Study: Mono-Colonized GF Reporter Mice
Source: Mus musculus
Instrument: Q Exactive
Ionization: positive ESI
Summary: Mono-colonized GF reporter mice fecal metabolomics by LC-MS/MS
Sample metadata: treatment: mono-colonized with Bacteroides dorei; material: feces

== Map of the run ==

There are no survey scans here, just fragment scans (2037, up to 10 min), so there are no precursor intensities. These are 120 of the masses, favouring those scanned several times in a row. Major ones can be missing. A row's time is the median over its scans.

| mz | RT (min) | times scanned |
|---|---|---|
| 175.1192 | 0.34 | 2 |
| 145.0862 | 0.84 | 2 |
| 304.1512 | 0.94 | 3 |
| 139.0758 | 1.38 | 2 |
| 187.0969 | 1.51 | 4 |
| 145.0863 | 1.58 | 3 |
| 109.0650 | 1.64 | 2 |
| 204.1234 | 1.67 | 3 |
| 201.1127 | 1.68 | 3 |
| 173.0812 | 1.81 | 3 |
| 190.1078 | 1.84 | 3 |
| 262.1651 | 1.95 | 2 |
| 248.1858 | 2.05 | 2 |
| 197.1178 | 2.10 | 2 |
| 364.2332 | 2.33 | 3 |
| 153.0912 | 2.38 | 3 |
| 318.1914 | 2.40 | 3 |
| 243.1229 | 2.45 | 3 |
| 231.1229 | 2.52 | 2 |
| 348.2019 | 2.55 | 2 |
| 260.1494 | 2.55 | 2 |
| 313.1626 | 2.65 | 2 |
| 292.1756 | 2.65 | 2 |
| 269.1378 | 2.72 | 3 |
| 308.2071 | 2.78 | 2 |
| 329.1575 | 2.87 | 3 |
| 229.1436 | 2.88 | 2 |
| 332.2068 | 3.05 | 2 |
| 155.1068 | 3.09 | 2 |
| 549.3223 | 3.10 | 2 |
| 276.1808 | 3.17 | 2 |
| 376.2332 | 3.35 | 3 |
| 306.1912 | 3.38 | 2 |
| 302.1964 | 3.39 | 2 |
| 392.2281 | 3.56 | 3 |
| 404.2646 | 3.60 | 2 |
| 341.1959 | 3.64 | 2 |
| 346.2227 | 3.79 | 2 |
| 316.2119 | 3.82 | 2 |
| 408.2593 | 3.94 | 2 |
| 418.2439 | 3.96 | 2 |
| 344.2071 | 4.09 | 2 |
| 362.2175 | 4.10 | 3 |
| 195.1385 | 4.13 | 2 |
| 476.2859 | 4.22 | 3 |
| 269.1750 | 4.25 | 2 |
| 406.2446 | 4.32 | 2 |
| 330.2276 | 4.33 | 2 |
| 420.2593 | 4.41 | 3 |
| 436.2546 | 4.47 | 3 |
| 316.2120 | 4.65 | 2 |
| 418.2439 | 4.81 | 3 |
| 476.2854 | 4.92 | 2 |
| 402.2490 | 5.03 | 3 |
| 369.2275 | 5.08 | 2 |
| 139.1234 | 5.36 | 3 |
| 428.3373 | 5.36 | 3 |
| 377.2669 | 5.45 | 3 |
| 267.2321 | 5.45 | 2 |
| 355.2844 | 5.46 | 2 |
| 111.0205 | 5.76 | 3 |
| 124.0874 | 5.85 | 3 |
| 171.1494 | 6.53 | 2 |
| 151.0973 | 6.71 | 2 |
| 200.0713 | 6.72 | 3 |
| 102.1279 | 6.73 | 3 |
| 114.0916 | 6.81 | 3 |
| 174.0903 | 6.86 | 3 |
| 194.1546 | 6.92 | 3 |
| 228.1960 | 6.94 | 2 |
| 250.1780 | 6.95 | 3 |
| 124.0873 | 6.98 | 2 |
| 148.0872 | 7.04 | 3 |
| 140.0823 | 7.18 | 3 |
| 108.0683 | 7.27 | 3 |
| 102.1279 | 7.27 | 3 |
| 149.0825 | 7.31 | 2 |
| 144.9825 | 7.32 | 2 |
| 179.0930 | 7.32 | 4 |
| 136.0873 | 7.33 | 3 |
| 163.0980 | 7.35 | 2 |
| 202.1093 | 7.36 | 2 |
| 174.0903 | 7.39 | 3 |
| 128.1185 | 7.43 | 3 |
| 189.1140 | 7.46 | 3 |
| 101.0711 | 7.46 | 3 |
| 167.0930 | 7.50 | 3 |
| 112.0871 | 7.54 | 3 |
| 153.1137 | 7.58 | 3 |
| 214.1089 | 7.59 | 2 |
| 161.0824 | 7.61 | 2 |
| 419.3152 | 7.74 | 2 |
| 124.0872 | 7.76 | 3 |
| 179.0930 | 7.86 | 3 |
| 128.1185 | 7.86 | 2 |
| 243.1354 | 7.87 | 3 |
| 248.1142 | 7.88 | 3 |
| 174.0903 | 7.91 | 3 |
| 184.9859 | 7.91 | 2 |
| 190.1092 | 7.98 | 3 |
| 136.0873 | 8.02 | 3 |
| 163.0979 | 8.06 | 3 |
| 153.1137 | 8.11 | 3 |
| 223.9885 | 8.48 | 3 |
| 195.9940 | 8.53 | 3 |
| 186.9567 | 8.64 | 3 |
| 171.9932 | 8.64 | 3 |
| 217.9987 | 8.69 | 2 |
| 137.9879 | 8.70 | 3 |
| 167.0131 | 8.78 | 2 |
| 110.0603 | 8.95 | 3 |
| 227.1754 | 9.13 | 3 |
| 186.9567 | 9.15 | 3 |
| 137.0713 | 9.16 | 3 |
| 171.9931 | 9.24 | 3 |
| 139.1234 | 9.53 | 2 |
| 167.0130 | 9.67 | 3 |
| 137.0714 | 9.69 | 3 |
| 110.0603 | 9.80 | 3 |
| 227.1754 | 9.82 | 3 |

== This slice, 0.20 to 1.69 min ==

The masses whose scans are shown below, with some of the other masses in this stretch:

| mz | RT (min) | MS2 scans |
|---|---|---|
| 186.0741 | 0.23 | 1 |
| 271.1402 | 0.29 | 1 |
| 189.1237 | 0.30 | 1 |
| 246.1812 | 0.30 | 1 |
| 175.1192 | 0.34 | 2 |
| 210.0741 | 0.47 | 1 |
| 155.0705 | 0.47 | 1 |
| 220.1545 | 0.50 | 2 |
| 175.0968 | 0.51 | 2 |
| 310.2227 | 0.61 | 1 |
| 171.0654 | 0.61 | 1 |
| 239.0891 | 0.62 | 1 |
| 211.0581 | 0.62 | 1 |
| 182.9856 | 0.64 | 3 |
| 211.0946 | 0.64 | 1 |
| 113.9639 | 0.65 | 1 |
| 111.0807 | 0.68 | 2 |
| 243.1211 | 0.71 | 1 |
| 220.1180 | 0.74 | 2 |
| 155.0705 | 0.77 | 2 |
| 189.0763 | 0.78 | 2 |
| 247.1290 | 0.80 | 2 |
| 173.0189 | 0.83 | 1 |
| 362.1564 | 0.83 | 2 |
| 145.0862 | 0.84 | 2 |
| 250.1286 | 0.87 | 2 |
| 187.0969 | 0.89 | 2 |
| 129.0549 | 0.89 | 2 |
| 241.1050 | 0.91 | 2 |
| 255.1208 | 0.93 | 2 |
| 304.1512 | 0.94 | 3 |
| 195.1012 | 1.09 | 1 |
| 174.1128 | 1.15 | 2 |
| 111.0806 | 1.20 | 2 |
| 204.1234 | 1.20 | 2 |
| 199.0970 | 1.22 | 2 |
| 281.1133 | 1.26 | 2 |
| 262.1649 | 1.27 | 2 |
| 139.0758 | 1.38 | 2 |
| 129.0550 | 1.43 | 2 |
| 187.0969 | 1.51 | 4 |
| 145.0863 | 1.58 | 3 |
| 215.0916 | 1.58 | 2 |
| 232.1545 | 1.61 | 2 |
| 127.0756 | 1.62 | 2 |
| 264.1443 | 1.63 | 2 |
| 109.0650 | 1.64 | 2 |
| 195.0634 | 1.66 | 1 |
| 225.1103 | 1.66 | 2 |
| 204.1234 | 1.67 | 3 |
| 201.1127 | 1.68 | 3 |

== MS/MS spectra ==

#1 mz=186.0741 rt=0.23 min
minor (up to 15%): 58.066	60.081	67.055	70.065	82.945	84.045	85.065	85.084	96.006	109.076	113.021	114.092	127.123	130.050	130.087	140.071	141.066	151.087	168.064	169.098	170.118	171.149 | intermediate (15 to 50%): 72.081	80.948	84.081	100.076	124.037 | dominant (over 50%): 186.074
Ion formula C6H13NNaO4+; adduct and structure open. Another ion of the same compound would help confirm this. (p = 0.90).
Annotated peaks: 58.066 C3H8N+; 60.081 C3H10N+; 67.055 C5H7+; 70.065 C4H8N+; 72.081 C4H10N+; 84.045 C4H6NO+; 84.081 C5H10N+; 85.065 C5H9O+; 96.006 C2H3NNaO2+ (C4H10O2 lost); 100.076 C5H10NO+ (CH3NaO3 lost); 113.021 C3H6NaO3+ (C3H7NO lost); 124.037 C4H7NNaO2+ (C2H6O2 lost); 130.050 C5H8NO3+; 168.064 C6H11NNaO3+ (H2O lost); 186.074 precursor

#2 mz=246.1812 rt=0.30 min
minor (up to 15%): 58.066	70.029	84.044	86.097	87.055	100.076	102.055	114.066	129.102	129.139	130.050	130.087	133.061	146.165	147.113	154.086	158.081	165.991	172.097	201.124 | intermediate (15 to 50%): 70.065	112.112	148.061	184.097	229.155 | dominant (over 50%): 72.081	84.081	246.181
Likely formula C11H23N3O3 ([M+H]+, ion C11H24N3O3+). (p = 0.96). Class: Carboxylic acids and derivatives.
Annotated peaks: 58.066 C3H8N+; 70.029 C3H4NO+; 70.065 C4H8N+; 72.081 C4H10N+; 84.044 C4H6NO+; 84.081 C5H10N+; 86.097 C5H12N+; 87.055 C3H7N2O+; 100.076 C5H10NO+; 102.055 C4H8NO2+; 112.112 C7H14N+; 114.066 C4H8N3O+; 129.102 C6H13N2O+; 129.139 C7H17N2+; 130.050 C5H8NO3+; 130.087 C6H12NO2+; 133.061 C4H9N2O3+; 146.165 C7H20N3+; 147.113 C6H15N2O2+ (C5H9NO lost); 154.086 C8H12NO2+; 158.081 C7H12NO3+ (C4H12N2 lost); 172.097 C8H14NO3+ (C3H10N2 lost); 201.124 C9H17N2O3+ (C2H7N lost); 229.155 C11H21N2O3+ (NH3 lost); 246.181 precursor
Ranked candidates for C11H23N3O3 [M+H]+: N8-succinylspermidine, NCCCNCCCCNC(=O)CCC(=O)O 45%; other 55%

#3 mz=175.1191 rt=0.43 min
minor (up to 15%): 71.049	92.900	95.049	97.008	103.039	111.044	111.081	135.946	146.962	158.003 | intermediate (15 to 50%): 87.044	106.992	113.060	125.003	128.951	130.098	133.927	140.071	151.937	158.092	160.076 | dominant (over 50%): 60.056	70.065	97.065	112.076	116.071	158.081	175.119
Likely formula C6H14N4O2 ([M+H]+, ion C6H15N4O2+).

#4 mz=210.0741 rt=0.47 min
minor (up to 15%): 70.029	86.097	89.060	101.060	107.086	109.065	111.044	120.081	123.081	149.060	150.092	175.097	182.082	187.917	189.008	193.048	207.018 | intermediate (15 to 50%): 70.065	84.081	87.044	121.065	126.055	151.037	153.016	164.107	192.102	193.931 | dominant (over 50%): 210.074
Ion formula C8H13NNaO4+; adduct and structure open. Another ion of the same compound would help confirm this. (p = 0.97).
Annotated peaks: 70.029 C3H4NO+; 70.065 C4H8N+; 84.081 C5H10N+; 86.097 C5H12N+; 87.044 C4H7O2+; 89.060 C4H9O2+; 101.060 C5H9O2+; 107.086 C8H11+; 109.065 C7H9O+; 111.044 C6H7O2+ (C2H6NNaO2 lost); 121.065 C8H9O+; 126.055 C6H8NO2+ (C2H5NaO2 lost); 151.037 C6H8NaO3+ (C2H5NO lost); 153.016 C5H6NaO4+ (C3H7N lost); 193.048 C8H10NaO4+ (NH3 lost); 210.074 precursor

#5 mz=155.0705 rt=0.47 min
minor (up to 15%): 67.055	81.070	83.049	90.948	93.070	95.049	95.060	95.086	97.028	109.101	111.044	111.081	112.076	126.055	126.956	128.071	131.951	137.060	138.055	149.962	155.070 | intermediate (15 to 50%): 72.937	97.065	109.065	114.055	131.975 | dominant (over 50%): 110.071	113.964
Best ion formula, uncertain: C8H11O3+.

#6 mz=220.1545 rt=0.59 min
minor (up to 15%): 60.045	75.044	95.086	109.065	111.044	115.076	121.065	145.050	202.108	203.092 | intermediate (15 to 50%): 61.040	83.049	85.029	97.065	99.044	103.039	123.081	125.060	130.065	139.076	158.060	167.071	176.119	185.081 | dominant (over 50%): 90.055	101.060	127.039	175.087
By mass alone: 115.076 C6H11O2+, 103.039 C4H7O3+, 90.055 C3H8NO2+, 75.044 C3H7O2+, 60.045 C2H6NO+.

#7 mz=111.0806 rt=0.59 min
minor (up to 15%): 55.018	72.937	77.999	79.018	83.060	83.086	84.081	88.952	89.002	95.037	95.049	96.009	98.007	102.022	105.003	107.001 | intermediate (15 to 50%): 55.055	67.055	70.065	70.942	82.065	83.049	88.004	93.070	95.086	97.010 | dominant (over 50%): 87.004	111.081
Losses from the precursor: H2O to 93.070, C2H4 to 83.049. By mass alone: 95.086 C7H11+, 93.070 C7H9+, 83.086 C6H11+, 83.060 C4H7N2+, 82.065 C5H8N+, 70.065 C4H8N+, 67.055 C5H7+, 55.055 C4H7+, 55.018 C3H3O+. Commonly read as 70.065 (proline immonium), though other structures fit.

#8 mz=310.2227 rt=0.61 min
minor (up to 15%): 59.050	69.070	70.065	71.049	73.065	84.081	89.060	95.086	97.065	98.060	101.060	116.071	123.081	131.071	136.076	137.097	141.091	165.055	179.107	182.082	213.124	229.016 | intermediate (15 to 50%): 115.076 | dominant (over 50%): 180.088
Best ion formula, uncertain: C14H32NO6+. This scan alone may not settle the call.

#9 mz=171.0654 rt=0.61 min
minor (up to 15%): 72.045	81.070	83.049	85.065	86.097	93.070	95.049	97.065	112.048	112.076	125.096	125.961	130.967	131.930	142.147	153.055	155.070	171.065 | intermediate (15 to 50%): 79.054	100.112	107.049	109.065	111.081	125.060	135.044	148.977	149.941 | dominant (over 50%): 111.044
Likely formula C8H10O4 ([M+H]+, ion C8H11O4+). (p = 0.84).
Annotated peaks: 79.054 C6H7+ (C2H4O4 lost); 81.070 C6H9+ (C2H2O4 lost); 83.049 C5H7O+ (C3H4O3 lost); 85.065 C5H9O+ (C3H2O3 lost); 93.070 C7H9+ (CH2O4 lost); 95.049 C6H7O+ (C2H4O3 lost); 97.065 C6H9O+ (C2H2O3 lost); 107.049 C7H7O+ (CH2O2 + H2O lost); 109.065 C7H9O+ (CH2O3 lost); 111.044 C6H7O2+ (C2H4O2 lost); 125.060 C7H9O2+ (CH2O2 lost); 135.044 C8H7O2+ (2 H2O lost); 153.055 C8H9O3+ (H2O lost); 171.065 precursor
Ranked candidates for C8H10O4 [M+H]+: 3,4-dihydroxyphenylglycol, OCC(O)c1ccc(O)c(O)c1 7%; 1,6-Dihydroxy-4-methylcyclohexa-2,4-diene-1-carboxylic acid, CC1=CC(O)C(O)(C(=O)O)C=C1 4%; other 89%

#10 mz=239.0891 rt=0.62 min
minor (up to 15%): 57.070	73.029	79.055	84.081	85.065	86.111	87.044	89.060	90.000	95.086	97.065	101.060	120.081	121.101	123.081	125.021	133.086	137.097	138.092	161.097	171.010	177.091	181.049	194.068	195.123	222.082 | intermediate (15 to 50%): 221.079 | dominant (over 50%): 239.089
Losses from the precursor: H2O to 221.079, CH3NO to 194.068. By mass alone: 133.086 C6H13O3+, 120.081 C8H10N+, 95.086 C7H11+, 89.060 C4H9O2+, 87.044 C4H7O2+, 85.065 C5H9O+, 84.081 C5H10N+, 79.055 C6H7+, 73.029 C3H5O2+, 57.070 C4H9+. Commonly read as 133.086 (polyethylene glycol unit), 89.060 (polyethylene glycol unit), 84.081 (lysine or pipecolate immonium), though other structures fit.

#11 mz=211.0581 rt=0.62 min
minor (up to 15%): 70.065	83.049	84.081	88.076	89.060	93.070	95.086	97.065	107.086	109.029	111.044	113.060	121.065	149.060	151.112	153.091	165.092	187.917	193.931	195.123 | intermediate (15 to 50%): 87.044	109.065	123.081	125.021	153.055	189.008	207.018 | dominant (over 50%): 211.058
By mass alone: 113.060 C6H9O2+, 111.044 C6H7O2+, 109.065 C7H9O+, 97.065 C6H9O+, 89.060 C4H9O2+, 87.044 C4H7O2+, 83.049 C5H7O+. Commonly read as 89.060 (polyethylene glycol unit), though other structures fit.

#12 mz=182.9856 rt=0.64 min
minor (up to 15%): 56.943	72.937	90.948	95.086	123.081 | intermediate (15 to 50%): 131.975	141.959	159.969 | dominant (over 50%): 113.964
Reads as inorganic or metal-containing ion. (p = 0.80)

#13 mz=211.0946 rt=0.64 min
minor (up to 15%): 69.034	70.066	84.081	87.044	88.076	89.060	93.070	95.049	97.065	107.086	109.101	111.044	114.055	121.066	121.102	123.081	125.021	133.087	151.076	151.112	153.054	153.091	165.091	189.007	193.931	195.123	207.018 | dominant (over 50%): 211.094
By mass alone: 133.087 C6H13O3+, 109.101 C8H13+, 107.086 C8H11+, 97.065 C6H9O+, 93.070 C7H9+, 89.060 C4H9O2+, 88.076 C4H10NO+, 87.044 C4H7O2+, 70.066 C4H8N+, 69.034 C4H5O+. Commonly read as 133.087 (polyethylene glycol unit), 89.060 (polyethylene glycol unit), 70.066 (proline immonium), though other structures fit.

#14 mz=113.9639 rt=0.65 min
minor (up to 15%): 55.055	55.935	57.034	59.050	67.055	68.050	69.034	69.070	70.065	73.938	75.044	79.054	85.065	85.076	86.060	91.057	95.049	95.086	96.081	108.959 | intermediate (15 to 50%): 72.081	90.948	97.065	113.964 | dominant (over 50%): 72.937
Reads as iron adduct ion (FeC2H4NO+). (p = 0.97)

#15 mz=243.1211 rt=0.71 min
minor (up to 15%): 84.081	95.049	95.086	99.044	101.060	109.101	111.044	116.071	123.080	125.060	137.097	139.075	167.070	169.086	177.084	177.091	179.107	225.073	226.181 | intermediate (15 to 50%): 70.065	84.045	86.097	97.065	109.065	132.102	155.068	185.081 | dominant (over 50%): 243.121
By mass alone: 132.102 C6H14NO2+, 109.101 C8H13+, 109.065 C7H9O+, 101.060 C5H9O2+, 95.086 C7H11+, 86.097 C5H12N+, 84.081 C5H10N+, 84.045 C4H6NO+, 70.065 C4H8N+. Commonly read as 86.097 (leucine or isoleucine immonium), 84.081 (lysine or pipecolate immonium), 84.045 (glutamate or glutamine fragment), though other structures fit.

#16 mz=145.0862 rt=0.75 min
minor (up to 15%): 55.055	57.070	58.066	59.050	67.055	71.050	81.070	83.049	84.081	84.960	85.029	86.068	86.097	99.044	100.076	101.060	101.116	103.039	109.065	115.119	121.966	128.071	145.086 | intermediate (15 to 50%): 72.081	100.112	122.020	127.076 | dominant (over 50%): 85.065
Likely formula C7H12O3 ([M+H]+, ion C7H13O3+). (p = 0.94).
Annotated peaks: 55.055 C4H7+ (C3H6O3 lost); 57.070 C4H9+ (C3H4O3 lost); 59.050 C3H7O+ (C4H6O2 lost); 71.050 C4H7O+ (C3H6O2 lost); 81.070 C6H9+ (CH2O2 + H2O lost); 85.029 C4H5O2+ (C3H8O lost); 85.065 C5H9O+ (C2H4O2 lost); 99.044 C5H7O2+ (C2H6O lost); 101.060 C5H9O2+ (C2H4O lost); 103.039 C4H7O3+ (C3H6 lost); 109.065 C7H9O+ (2 H2O lost); 127.076 C7H11O2+ (H2O lost); 145.086 precursor

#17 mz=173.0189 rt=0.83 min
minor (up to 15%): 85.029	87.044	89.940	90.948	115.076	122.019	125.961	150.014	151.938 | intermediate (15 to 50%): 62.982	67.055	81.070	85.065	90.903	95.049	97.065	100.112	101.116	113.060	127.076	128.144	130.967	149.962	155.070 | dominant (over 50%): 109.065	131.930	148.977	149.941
Unknown.

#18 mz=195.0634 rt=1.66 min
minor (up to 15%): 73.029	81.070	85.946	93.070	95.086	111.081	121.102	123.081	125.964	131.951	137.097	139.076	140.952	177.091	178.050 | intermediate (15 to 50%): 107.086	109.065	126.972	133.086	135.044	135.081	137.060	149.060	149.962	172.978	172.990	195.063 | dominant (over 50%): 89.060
Ion formula C8H12NaO4+; adduct and structure open. Another ion of the same compound would help confirm this. (p = 0.95).
Annotated peaks: 73.029 C3H5O2+; 81.070 C6H9+; 89.060 C4H9O2+; 93.070 C7H9+; 109.065 C7H9O+ (CH3NaO3 lost); 111.081 C7H11O+ (CHNaO3 lost); 135.044 C8H7O2+; 137.060 C8H9O2+; 195.063 precursor

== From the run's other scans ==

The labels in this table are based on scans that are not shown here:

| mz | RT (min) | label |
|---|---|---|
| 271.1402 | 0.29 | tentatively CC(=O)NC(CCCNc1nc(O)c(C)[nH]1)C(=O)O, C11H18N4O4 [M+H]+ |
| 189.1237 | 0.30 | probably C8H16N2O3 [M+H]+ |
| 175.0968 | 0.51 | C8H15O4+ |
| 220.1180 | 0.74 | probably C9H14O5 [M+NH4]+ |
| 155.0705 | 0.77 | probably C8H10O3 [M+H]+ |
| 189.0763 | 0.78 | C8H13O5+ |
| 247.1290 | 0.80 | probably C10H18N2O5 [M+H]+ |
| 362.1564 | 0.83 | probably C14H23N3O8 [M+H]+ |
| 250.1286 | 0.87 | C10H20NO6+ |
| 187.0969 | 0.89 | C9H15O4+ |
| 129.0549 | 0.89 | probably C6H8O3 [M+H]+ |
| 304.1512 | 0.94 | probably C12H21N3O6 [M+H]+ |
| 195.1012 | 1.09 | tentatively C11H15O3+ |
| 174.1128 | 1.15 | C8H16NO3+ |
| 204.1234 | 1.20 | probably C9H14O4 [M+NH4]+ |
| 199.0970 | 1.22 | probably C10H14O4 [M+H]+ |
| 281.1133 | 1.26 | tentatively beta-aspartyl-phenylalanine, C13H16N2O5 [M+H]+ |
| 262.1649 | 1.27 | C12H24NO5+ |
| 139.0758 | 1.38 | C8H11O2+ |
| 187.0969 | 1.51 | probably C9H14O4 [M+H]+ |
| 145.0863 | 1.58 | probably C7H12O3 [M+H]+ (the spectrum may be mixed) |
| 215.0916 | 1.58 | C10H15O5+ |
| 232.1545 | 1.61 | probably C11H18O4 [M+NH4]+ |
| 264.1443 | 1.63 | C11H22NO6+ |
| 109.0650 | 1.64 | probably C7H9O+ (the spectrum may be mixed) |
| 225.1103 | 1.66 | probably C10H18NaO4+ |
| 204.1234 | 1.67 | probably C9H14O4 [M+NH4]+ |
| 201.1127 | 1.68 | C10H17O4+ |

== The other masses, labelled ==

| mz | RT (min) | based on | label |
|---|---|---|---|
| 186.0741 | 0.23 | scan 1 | probably C6H13NNaO4+ |
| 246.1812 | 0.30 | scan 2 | probably C11H23N3O3 [M+H]+ |
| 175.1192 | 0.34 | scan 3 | probably C6H14N4O2 [M+H]+ |
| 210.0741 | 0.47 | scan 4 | probably C8H13NNaO4+ |
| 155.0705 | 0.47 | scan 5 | tentatively C8H11O3+ |
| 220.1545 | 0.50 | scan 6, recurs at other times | unknown (perhaps background, or a peak's tail) |
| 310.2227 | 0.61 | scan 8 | tentatively C14H32NO6+ |
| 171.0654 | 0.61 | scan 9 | probably C8H10O4 [M+H]+ |
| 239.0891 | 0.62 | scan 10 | unknown |
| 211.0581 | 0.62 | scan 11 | unknown |
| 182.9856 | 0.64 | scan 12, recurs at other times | probably an inorganic or metal-containing ion (perhaps background, or a peak's tail) |
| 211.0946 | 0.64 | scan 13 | unknown |
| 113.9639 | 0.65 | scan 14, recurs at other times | probably an iron adduct ion (perhaps background, or a peak's tail) |
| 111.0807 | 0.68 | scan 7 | unknown |
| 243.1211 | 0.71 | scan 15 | unknown |
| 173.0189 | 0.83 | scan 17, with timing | probably [M+2Na-H]+ of the molecule that gives 129.0549 (C6H8O3) |
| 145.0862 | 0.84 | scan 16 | probably C7H12O3 [M+H]+ |
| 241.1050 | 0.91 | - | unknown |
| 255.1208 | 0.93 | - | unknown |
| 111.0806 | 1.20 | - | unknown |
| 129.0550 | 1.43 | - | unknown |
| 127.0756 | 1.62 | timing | probably [M+H-H2O]+ of the molecule that gives 145.0863 (C7H12O3) |
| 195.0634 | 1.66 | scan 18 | probably C8H12NaO4+ |

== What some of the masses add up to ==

- At 0.89 min, 2 masses probably come from one molecule, C6H8O3: 129.0549 [M+H]+ and 173.0189 [M+2Na-H]+.
- At 1.58 min, 2 masses probably come from one molecule, C7H12O3: 145.0863 [M+H]+ and 127.0756 [M+H-H2O]+.